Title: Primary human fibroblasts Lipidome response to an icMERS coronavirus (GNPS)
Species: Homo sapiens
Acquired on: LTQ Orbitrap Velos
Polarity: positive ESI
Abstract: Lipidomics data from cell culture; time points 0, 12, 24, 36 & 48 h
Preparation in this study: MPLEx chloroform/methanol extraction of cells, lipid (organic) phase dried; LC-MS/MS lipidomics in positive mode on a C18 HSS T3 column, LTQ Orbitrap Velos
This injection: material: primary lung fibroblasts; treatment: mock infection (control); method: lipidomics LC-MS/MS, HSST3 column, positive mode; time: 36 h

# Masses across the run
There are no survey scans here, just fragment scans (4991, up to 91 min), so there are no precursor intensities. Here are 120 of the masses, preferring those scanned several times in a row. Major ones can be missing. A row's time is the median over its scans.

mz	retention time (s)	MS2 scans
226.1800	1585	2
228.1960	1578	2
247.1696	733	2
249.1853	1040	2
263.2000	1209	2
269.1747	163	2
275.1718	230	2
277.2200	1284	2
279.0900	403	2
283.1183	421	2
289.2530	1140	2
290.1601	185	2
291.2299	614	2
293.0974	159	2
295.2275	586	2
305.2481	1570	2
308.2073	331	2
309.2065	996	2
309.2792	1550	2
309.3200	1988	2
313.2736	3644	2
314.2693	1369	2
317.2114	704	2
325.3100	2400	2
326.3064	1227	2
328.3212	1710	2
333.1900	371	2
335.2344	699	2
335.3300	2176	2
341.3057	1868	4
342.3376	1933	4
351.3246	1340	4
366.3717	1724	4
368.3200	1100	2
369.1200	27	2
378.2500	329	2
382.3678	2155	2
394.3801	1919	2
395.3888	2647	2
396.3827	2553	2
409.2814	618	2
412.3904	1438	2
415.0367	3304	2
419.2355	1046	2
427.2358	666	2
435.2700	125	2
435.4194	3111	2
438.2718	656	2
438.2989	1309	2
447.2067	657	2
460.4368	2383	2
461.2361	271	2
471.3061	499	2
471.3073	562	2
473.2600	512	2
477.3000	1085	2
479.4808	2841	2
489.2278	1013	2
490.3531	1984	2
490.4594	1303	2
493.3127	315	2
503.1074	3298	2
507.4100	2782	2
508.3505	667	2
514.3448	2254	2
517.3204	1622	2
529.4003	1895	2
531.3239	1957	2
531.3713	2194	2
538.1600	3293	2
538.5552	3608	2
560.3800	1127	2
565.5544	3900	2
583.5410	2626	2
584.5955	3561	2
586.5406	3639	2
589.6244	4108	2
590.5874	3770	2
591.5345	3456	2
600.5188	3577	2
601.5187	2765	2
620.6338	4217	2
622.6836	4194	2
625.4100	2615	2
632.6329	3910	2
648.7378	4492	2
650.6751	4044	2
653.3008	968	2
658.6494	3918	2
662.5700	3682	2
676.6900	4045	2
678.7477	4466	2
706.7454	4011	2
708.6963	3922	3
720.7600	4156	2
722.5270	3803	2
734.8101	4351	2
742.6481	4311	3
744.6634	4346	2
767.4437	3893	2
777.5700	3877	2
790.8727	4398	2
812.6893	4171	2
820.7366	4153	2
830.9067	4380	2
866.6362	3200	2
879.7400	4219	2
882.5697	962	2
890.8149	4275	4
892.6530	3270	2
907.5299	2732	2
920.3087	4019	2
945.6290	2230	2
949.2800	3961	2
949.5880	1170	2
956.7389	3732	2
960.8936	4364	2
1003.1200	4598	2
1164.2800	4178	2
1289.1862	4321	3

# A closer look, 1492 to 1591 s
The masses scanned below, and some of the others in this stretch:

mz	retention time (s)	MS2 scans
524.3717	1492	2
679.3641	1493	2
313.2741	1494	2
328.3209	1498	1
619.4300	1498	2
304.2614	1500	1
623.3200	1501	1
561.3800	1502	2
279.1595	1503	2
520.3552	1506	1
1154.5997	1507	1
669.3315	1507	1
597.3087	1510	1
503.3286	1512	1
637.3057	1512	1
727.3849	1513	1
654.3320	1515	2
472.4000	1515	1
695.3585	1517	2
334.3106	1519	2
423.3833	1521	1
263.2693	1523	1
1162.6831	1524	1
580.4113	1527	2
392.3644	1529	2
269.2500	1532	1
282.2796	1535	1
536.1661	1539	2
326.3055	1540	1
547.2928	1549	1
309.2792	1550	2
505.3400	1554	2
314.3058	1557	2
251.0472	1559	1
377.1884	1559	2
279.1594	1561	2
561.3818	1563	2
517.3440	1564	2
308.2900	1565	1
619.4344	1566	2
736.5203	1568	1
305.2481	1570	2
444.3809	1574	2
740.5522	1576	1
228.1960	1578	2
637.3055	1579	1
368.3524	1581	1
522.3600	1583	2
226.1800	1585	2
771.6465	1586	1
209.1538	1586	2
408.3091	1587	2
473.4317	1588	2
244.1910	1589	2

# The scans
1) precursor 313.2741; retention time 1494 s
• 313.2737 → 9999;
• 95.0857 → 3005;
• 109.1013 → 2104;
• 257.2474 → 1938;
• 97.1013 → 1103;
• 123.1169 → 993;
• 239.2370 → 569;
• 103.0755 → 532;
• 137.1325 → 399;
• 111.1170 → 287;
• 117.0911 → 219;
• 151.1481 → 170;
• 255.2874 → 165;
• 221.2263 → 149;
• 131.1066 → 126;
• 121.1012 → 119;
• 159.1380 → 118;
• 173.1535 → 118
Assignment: Probably MG 16:0, C19H38O4, as [M+H-H2O]+.
Fragment ions: 313.2737 C19H37O3+ (precursor); 257.2474 C16H33O2+ loss of C3H4O; 239.2370 C16H31O+ loss of C3H6O2; 221.2263 C16H29+ loss of C3H8O3; 151.1481 C11H19+; 137.1325 C10H17+; 131.1066 C7H15O2+; 123.1169 C9H15+; 117.0911 C6H13O2+; 111.1170 C8H15+; 109.1013 C8H13+; 103.0755 C5H11O2+; 97.1013 C7H13+; 95.0857 C7H11+

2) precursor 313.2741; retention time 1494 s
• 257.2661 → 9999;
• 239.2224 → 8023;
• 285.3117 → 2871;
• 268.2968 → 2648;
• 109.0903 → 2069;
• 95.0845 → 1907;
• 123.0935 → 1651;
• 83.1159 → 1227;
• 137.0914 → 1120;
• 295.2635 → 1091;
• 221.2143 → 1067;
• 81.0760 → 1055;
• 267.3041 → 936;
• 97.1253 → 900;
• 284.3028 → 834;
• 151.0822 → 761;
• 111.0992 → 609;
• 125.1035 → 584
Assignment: The ion is C19H37O3+. A better scan would help confirm this. Much of the strong signal is not assigned to this ion.

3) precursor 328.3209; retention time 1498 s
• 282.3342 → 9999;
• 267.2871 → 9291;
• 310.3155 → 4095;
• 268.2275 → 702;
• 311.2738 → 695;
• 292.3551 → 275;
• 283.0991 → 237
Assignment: Tentative composition C20H42NO2+.

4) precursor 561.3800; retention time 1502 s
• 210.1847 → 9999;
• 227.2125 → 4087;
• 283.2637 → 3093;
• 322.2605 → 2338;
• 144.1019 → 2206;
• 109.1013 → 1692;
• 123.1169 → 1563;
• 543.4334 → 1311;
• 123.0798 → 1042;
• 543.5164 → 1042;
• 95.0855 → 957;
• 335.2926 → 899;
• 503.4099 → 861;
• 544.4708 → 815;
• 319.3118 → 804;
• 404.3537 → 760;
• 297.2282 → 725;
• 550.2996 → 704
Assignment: By mass alone: 123.1169 C9H15+, 109.1013 C8H13+, 95.0855 C7H11+.

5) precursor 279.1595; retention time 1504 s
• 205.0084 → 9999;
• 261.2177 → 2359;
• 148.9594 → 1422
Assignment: The ion is C16H23O4+. A better scan would help confirm this. Much of the strong signal is not assigned to this ion.

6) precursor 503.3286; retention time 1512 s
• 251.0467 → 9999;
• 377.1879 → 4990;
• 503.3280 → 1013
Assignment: Tentative composition C30H48O4P+.
Possible structures for C30H47O4P [M+H]+ (probability): bis(4-nonylphenyl) hydrogen phosphate, CCCCCCCCCc1ccc(OP(=O)(O)Oc2ccc(CCCCCCCCC)cc2)cc1: 43%; bis[4-(6-methyloctan-3-yl)phenyl] hydrogen phosphate, CCC(C)CCC(CC)c1ccc(OP(=O)(O)Oc2ccc(C(CC)CCC(C)CC)cc2)cc1: 4%; not listed: 53%
Fragment ions: 503.3280 C30H48O4P+ (precursor); 377.1879 C21H30O4P+; 251.0467 C12H12O4P+

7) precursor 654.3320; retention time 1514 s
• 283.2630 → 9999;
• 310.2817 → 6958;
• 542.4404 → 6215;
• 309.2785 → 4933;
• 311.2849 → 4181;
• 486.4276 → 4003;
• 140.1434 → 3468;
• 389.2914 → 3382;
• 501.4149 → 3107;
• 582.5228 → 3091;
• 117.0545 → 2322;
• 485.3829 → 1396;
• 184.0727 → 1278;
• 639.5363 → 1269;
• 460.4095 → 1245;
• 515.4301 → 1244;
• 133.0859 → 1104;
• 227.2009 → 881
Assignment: By mass alone: 140.1434 C9H18N+, 117.0545 C5H9O3+.

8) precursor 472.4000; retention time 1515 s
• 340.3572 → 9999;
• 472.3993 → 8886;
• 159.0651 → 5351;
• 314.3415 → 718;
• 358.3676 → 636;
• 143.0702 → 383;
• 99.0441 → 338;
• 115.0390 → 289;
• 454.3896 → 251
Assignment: Tentative composition C27H54NO5+.
Fragment ions: 472.3993 C27H54NO5+ (precursor); 358.3676 C22H48NO2+; 340.3572 C22H46NO+; 314.3415 C20H44NO+; 159.0651 C7H11O4+

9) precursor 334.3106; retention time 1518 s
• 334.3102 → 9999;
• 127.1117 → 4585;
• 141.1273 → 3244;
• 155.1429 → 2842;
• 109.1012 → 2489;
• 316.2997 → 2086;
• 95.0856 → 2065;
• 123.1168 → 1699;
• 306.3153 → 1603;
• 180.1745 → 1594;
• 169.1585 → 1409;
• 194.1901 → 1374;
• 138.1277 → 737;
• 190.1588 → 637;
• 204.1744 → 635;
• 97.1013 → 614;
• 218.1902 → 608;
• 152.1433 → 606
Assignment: The ion is C22H40NO+.
Fragment ions: 334.3102 C22H40NO+ (precursor); 316.2997 C22H38N+ loss of H2O; 306.3153 C21H40N+ loss of CO; 218.1902 C15H24N+; 204.1744 C14H22N+; 194.1901 C13H24N+; 190.1588 C13H20N+; 180.1745 C12H22N+; 169.1585 C11H21O+; 155.1429 C10H19O+; 152.1433 C10H18N+; 141.1273 C9H17O+; 138.1277 C9H16N+; 127.1117 C8H15O+; 123.1168 C9H15+; 109.1012 C8H13+; 97.1013 C7H13+; 95.0856 C7H11+

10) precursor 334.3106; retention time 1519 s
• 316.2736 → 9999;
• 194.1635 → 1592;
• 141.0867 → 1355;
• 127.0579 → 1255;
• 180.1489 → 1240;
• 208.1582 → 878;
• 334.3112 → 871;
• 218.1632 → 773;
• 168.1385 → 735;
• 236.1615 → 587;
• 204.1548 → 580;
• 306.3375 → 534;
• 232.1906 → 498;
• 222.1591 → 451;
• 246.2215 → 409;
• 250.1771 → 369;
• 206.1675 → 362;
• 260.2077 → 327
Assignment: Tentative composition C22H40NO+.

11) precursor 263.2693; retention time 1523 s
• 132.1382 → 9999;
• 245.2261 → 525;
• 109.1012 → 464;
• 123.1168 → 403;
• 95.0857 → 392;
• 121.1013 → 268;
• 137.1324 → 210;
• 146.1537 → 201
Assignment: Tentative composition C14H35N2O2+.
Fragment ions: 132.1382 C7H18NO+; 123.1168 C9H15+; 109.1012 C8H13+

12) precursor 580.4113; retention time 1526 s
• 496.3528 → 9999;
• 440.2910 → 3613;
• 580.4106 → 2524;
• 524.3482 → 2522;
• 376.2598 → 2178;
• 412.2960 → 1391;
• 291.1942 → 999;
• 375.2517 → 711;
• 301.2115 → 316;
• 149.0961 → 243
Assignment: Tentative composition C35H54N3O4+.
Fragment ions: 580.4106 C35H54N3O4+ (precursor); 524.3482 C31H46N3O4+ loss of C4H8; 496.3528 C30H46N3O3+ loss of C5H8O; 440.2910 C26H38N3O3+; 412.2960 C25H38N3O2+; 376.2598 C21H34N3O3+; 375.2517 C23H35O4+

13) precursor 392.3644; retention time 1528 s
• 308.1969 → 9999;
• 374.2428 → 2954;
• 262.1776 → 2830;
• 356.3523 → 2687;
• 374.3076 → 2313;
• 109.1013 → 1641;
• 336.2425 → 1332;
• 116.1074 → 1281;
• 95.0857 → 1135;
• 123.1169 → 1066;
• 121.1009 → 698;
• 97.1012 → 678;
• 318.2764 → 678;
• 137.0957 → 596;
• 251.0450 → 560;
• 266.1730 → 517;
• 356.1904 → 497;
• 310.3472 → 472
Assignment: By mass alone: 123.1169 C9H15+, 121.1009 C9H13+, 109.1013 C8H13+, 97.1012 C7H13+, 95.0857 C7H11+.

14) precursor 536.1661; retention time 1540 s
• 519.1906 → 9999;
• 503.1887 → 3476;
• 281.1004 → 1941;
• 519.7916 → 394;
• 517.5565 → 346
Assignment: Likely siloxane background ion. A better scan would help confirm this.

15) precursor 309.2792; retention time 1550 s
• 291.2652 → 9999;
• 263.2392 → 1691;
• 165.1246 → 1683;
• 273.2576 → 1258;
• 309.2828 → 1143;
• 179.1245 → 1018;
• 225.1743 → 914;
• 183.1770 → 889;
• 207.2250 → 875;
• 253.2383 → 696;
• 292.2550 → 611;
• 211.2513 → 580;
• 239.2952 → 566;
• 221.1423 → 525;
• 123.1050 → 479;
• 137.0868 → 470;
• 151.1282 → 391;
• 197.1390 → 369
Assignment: Likely formula C20H36O2 ([M+H]+, ion C20H37O2+).

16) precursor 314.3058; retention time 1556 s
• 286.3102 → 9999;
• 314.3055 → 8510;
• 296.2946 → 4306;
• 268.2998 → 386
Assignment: Likely formula C19H39NO2 ([M+H]+, ion C19H40NO2+).
Fragment ions: 314.3055 C19H40NO2+ (precursor); 296.2946 C19H38NO+ loss of H2O; 286.3102 C18H40NO+ loss of CO

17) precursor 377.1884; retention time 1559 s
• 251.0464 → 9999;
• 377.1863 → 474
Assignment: Tentative composition C21H30O4P+.
Possible structures for C21H29O4P [M+H]+ (probability): CCCCCC(CC)COP(=O)(Oc1ccccc1)Oc1ccccc1 (in silico): 10%; not listed: 90%
Fragment ions: 377.1863 C21H30O4P+ (precursor); 251.0464 C12H12O4P+

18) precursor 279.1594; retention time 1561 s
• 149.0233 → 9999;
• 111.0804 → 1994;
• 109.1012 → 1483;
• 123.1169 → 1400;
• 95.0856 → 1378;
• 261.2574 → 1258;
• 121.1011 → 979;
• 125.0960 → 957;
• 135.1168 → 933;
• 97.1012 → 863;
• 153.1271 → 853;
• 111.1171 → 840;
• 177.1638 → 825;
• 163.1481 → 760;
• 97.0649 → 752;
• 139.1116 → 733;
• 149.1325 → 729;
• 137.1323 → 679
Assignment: Likely formula C16H22O4 ([M+H]+, ion C16H23O4+). Class: Benzene and substituted derivatives.
Possible structures for C16H22O4 [M+H]+ (probability): Dibutyl phthalate, CCCCOC(=O)c1ccccc1C(=O)OCCCC: 15%; Diisobutyl phthalate, CC(C)COC(=O)c1ccccc1C(=O)OCC(C)C: 9%; MEHP, CCCCC(CC)COC(=O)c1ccccc1C(=O)O: 5%; not listed: 71%
Fragment ions: 177.1638 C13H21+; 163.1481 C12H19+; 153.1271 C10H17O+; 149.1325 C11H17+; 149.0233 C8H5O3+; 139.1116 C9H15O+; 137.1323 C10H17+; 135.1168 C10H15+; 125.0960 C8H13O+; 123.1169 C9H15+; 121.1011 C9H13+; 111.1171 C8H15+; 111.0804 C7H11O+; 109.1012 C8H13+; 97.1012 C7H13+; 97.0649 C6H9O+; 95.0856 C7H11+

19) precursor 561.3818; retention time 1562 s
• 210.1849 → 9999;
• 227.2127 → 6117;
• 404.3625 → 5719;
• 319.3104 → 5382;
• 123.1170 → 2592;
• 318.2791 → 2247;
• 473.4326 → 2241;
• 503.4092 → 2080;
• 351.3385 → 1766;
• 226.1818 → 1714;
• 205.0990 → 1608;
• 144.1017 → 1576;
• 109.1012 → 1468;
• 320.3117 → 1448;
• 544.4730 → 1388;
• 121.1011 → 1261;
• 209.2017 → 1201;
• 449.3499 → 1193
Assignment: By mass alone: 123.1170 C9H15+, 121.1011 C9H13+, 109.1012 C8H13+.

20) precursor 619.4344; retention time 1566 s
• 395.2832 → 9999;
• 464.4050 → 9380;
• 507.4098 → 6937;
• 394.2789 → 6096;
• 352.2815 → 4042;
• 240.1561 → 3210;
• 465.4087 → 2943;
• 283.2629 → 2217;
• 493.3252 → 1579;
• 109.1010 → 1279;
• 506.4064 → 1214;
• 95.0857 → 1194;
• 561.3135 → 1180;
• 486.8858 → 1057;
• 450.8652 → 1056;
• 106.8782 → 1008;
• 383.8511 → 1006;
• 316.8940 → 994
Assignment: By mass alone: 109.1010 C8H13+, 95.0857 C7H11+.

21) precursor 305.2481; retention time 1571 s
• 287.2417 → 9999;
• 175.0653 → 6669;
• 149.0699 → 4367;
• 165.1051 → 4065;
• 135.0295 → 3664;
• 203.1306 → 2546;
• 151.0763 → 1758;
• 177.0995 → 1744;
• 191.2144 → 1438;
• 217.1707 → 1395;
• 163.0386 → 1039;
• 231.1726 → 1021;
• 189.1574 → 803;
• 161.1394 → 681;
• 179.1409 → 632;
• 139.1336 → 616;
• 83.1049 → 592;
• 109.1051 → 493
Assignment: Tentative composition C20H33O2+. Much of the strong signal is not assigned to this ion.

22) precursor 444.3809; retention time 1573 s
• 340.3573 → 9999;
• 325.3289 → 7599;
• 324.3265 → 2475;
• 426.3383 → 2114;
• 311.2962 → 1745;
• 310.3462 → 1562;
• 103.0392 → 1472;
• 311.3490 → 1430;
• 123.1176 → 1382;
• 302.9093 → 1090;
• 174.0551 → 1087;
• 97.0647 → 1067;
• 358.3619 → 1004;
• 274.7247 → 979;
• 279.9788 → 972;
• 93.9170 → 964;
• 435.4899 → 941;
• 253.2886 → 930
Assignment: By mass alone: 123.1176 C9H15+, 103.0392 C4H7O3+.

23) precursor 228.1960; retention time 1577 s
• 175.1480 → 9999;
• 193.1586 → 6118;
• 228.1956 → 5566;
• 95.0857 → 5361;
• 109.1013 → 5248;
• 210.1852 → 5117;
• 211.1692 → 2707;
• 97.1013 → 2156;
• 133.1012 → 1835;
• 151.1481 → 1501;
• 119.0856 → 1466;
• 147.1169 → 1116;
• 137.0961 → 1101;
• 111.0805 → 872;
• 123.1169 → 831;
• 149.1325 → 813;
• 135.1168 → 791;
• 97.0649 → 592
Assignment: The ion is C13H26NO2+. Class: Fatty Acyls.
Fragment ions: 228.1956 C13H26NO2+ (precursor); 211.1692 C13H23O2+ loss of NH3; 210.1852 C13H24NO+ loss of H2O; 193.1586 C13H21O+ loss of H2O + NH3; 175.1480 C13H19+ loss of 2 H2O + NH3; 151.1481 C11H19+ loss of C2H7NO2; 149.1325 C11H17+; 147.1169 C11H15+; 135.1168 C10H15+; 133.1012 C10H13+; 123.1169 C9H15+; 119.0856 C9H11+; 111.0805 C7H11O+; 109.1013 C8H13+; 97.1013 C7H13+; 97.0649 C6H9O+; 95.0857 C7H11+

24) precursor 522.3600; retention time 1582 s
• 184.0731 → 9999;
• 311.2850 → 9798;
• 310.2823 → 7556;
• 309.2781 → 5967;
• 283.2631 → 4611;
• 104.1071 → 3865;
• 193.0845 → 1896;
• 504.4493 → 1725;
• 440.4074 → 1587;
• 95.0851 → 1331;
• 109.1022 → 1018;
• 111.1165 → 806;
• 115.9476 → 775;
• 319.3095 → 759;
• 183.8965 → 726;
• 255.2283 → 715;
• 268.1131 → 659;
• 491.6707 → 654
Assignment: By mass alone: 111.1165 C8H15+, 109.1022 C8H13+, 104.1071 C5H14NO+, 95.0851 C7H11+. Possible markers: 104.1071 (choline).

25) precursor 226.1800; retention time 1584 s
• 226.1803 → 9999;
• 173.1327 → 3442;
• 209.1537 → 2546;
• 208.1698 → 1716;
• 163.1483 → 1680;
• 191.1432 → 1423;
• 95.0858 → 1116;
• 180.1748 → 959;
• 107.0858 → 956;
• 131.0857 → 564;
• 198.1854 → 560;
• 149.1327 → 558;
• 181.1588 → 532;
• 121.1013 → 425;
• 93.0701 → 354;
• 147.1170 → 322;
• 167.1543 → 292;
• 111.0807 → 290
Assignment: The ion is C13H24NO2+.
Fragment ions: 226.1803 C13H24NO2+ (precursor); 209.1537 C13H21O2+ loss of NH3; 208.1698 C13H22NO+ loss of H2O; 198.1854 C12H24NO+ loss of CO; 191.1432 C13H19O+ loss of H2O + NH3; 181.1588 C12H21O+ loss of CH3NO; 180.1748 C12H22N+ loss of CH2O2; 173.1327 C13H17+ loss of 2 H2O + NH3; 163.1483 C12H19+ loss of CH5NO2; 149.1327 C11H17+ loss of C2H7NO2; 147.1170 C11H15+; 131.0857 C10H11+; 121.1013 C9H13+; 111.0807 C7H11O+; 107.0858 C8H11+; 95.0858 C7H11+; 93.0701 C7H9+

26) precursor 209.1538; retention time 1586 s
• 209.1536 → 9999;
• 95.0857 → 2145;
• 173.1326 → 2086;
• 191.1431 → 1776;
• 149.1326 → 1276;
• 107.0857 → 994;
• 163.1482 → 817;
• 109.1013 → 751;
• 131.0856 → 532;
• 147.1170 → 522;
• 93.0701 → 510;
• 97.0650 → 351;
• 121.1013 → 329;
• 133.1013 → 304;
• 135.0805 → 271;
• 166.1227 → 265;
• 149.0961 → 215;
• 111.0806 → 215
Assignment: The ion is C13H21O2+.
Fragment ions: 209.1536 C13H21O2+ (precursor); 191.1431 C13H19O+ loss of H2O; 173.1326 C13H17+ loss of 2 H2O; 163.1482 C12H19+ loss of CH2O2; 149.1326 C11H17+ loss of C2H4O2; 149.0961 C10H13O+ loss of C3H8O; 147.1170 C11H15+ loss of C2H6O2; 135.0805 C9H11O+ loss of C4H10O; 133.1013 C10H13+ loss of C3H8O2; 131.0856 C10H11+; 121.1013 C9H13+ loss of C4H8O2; 111.0806 C7H11O+ loss of C6H10O; 109.1013 C8H13+; 107.0857 C8H11+; 97.0650 C6H9O+; 95.0857 C7H11+; 93.0701 C7H9+

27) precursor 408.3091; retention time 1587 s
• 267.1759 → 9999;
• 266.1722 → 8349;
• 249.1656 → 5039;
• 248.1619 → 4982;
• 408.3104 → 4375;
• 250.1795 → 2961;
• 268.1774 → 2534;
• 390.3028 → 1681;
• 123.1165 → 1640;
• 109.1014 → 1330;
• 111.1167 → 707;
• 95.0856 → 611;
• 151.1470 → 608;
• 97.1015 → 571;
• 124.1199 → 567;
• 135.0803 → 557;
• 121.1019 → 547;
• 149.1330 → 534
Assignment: Tentative composition C24H42NO4+. A better scan would help confirm this. Much of the strong signal is not assigned to this ion.

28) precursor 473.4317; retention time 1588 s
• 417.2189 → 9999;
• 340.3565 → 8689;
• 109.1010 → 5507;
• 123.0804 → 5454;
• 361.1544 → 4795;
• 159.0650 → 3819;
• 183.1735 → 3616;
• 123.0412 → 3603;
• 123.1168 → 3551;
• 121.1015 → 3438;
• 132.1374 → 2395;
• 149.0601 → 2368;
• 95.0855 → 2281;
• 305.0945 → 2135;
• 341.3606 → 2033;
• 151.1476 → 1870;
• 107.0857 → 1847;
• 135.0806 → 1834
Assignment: By mass alone: 151.1476 C11H19+, 132.1374 C7H18NO+, 123.1168 C9H15+, 121.1015 C9H13+, 109.1010 C8H13+, 107.0857 C8H11+, 95.0855 C7H11+.

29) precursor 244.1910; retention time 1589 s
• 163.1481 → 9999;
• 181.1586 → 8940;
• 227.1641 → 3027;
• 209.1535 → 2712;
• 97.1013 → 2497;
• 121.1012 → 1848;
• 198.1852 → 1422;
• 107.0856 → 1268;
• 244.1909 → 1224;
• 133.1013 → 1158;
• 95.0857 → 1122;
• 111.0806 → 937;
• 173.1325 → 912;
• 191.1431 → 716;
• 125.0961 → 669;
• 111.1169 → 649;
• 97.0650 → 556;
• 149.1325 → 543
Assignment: The ion is C13H26NO3+.
Fragment ions: 244.1909 C13H26NO3+ (precursor); 227.1641 C13H23O3+ loss of NH3; 209.1535 C13H21O2+ loss of H2O + NH3; 198.1852 C12H24NO+ loss of CH2O2; 191.1431 C13H19O+ loss of 2 H2O + NH3; 181.1586 C12H21O+ loss of CH5NO2; 173.1325 C13H17+; 163.1481 C12H19+; 149.1325 C11H17+; 133.1013 C10H13+; 125.0961 C8H13O+; 121.1012 C9H13+; 111.1169 C8H15+; 111.0806 C7H11O+; 107.0856 C8H11+; 97.1013 C7H13+; 97.0650 C6H9O+; 95.0857 C7H11+

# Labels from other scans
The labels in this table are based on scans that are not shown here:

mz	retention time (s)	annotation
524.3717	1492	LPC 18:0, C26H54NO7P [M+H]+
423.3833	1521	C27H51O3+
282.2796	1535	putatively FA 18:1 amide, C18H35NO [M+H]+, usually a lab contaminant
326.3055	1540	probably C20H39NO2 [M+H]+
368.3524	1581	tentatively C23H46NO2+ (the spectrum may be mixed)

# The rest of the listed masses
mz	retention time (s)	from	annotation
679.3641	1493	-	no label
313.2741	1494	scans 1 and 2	likely MG 16:0, C19H38O4 [M+H-H2O]+
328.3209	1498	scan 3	tentatively C20H42NO2+
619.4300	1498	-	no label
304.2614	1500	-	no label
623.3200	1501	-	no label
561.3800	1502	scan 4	no label
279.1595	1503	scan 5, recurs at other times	probably C16H23O4+ (the spectrum may be mixed) (perhaps background, or a peak's tail)
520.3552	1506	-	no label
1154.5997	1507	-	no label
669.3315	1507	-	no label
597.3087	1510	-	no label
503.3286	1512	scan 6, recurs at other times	tentatively C30H48O4P+ (perhaps background, or a peak's tail)
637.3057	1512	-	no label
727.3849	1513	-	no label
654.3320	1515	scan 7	no label
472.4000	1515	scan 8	tentatively C27H54NO5+
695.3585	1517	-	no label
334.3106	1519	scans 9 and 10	C22H40NO+
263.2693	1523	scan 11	tentatively C14H35N2O2+
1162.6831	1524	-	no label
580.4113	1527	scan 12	tentatively C35H54N3O4+
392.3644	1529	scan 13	no label
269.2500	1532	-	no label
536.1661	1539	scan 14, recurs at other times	probably a siloxane background ion (perhaps background, or a peak's tail)
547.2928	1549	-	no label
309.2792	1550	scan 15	probably C20H36O2 [M+H]+
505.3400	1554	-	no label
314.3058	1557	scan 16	probably C19H39NO2 [M+H]+
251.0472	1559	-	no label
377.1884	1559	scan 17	tentatively C21H30O4P+
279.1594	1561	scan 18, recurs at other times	probably C16H22O4 [M+H]+ (perhaps background, or a peak's tail)
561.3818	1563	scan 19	no label
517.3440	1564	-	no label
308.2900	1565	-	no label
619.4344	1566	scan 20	no label
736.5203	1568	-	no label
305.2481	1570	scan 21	tentatively C20H33O2+ (the spectrum may be mixed)
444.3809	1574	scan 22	no label
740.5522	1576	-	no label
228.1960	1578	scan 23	C13H26NO2+
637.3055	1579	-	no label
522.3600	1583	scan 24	no label
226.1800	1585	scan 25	C13H24NO2+
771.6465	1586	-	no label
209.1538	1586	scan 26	C13H21O2+
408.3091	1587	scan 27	tentatively C24H42NO4+ (the spectrum may be mixed)
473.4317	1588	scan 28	no label
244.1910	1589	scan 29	C13H26NO3+